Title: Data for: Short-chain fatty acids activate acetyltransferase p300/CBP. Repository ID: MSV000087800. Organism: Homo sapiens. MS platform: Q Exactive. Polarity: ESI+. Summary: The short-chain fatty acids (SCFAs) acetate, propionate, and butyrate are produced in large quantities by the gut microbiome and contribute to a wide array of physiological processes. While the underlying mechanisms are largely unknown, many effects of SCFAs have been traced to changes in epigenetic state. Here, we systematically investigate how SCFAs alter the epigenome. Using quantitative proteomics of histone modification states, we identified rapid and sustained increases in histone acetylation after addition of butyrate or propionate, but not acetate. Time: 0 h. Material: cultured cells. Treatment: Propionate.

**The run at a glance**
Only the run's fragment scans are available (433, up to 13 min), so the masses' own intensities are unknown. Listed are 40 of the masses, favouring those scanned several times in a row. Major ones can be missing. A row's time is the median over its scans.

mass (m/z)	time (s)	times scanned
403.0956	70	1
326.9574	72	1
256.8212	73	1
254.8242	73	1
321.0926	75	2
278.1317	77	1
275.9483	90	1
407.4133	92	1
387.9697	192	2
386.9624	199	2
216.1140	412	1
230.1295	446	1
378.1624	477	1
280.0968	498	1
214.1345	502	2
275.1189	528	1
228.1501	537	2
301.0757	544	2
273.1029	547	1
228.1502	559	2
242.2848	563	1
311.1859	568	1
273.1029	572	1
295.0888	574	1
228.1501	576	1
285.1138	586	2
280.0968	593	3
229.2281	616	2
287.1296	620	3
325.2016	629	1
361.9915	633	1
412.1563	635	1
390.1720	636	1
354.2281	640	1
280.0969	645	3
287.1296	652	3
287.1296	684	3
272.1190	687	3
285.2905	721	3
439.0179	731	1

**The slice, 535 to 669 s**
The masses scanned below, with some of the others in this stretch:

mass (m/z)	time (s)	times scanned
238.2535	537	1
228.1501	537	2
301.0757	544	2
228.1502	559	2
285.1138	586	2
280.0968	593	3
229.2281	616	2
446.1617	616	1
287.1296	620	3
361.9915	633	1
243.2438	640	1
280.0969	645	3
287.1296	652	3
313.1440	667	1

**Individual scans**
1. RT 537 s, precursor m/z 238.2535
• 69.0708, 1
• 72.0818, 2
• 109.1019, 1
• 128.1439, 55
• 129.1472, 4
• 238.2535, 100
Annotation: Ion formula C16H32N+; adduct and structure open. Confidence 0.99.
Peaks:
  238.2535 = C16H32N+ (precursor)
  128.1439 = C8H18N+ (loss of C8H14)

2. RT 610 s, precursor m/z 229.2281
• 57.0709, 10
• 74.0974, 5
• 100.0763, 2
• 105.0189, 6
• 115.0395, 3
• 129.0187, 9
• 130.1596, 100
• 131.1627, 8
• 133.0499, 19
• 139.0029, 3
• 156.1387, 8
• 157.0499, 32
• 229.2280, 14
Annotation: Likely formula C13H28N2O ([M+H]+, ion C13H29N2O+). Confidence 0.96.
Peaks:
  229.2280 = C13H29N2O+ (precursor)
  156.1387 = C9H18NO+ (loss of C4H11N)
  130.1596 = C8H20N+ (loss of C5H9NO)
  74.0974 = C4H12N+ (loss of C9H17NO)
  57.0709 = C4H9+ (loss of C9H20N2O)
Chance of each structure for C13H28N2O [M+H]+:
  1,1,3-tributylurea, CCCCNC(=O)N(CCCC)CCCC 29%
  something else 71%

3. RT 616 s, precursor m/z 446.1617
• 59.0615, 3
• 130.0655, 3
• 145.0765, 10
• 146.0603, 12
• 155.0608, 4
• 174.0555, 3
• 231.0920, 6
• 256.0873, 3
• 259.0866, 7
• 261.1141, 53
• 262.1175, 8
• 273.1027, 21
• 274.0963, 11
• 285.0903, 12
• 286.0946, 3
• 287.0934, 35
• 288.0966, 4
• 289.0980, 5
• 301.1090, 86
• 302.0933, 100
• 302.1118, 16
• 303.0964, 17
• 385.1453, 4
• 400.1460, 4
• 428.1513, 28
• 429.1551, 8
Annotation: Ion C19H22ClFN9O+; neutral C19H21ClFN9O, RDBE 13; structure open.
Peaks:
  428.1513 = C19H20ClFN9+ (loss of H2O)
  301.1090 = C10H15ClFN8+ (loss of C9H7NO)
  287.0934 = C9H13ClFN8+ (loss of C10H9NO)
  274.0963 = C10H9FN9+ (loss of C9H13ClO)
  261.1141 = C16H13N4+ (loss of C3H9ClFN5O)
  146.0603 = C9H8NO+
  145.0765 = C9H9N2+

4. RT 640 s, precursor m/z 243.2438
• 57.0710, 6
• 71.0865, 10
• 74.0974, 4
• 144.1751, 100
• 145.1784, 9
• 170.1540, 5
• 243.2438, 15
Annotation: Likely formula C14H30N2O ([M+H]+, ion C14H31N2O+). Confidence 0.99.
Peaks:
  243.2438 = C14H31N2O+ (precursor)
  170.1540 = C10H20NO+ (loss of C4H11N)
  144.1751 = C9H22N+ (loss of C5H9NO)
  71.0865 = C5H11+ (loss of C9H20N2O)
  57.0710 = C4H9+ (loss of C10H22N2O)

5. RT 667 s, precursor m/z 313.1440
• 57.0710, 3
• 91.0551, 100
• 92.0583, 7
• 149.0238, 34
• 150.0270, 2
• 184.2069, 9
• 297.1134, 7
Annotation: [M+H]+ of C19H20O4: Benzyl butyl phthalate, CCCCOC(=O)c1ccccc1C(=O)OCc1ccccc1, or an isomer much like it. Confidence 0.92. Class: Benzene and substituted derivatives.
Peaks:
  297.1134 = C18H17O4+ (loss of CH4)
  149.0238 = C8H5O3+ (loss of C11H16O)
  91.0551 = C7H7+

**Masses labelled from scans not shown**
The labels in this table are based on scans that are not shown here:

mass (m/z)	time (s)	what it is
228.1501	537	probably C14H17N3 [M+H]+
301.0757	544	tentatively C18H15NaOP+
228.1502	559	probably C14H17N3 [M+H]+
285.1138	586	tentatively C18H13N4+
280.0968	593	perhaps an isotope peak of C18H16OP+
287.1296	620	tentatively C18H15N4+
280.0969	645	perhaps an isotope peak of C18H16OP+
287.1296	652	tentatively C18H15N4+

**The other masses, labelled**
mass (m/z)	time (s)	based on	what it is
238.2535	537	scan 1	C16H32N+
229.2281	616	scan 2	probably C13H28N2O [M+H]+
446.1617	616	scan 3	C19H22ClFN9O+
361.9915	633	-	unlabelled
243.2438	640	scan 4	probably C14H30N2O [M+H]+
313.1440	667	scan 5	Benzyl butyl phthalate or an isomer, C19H20O4 [M+H]+, usually a lab contaminant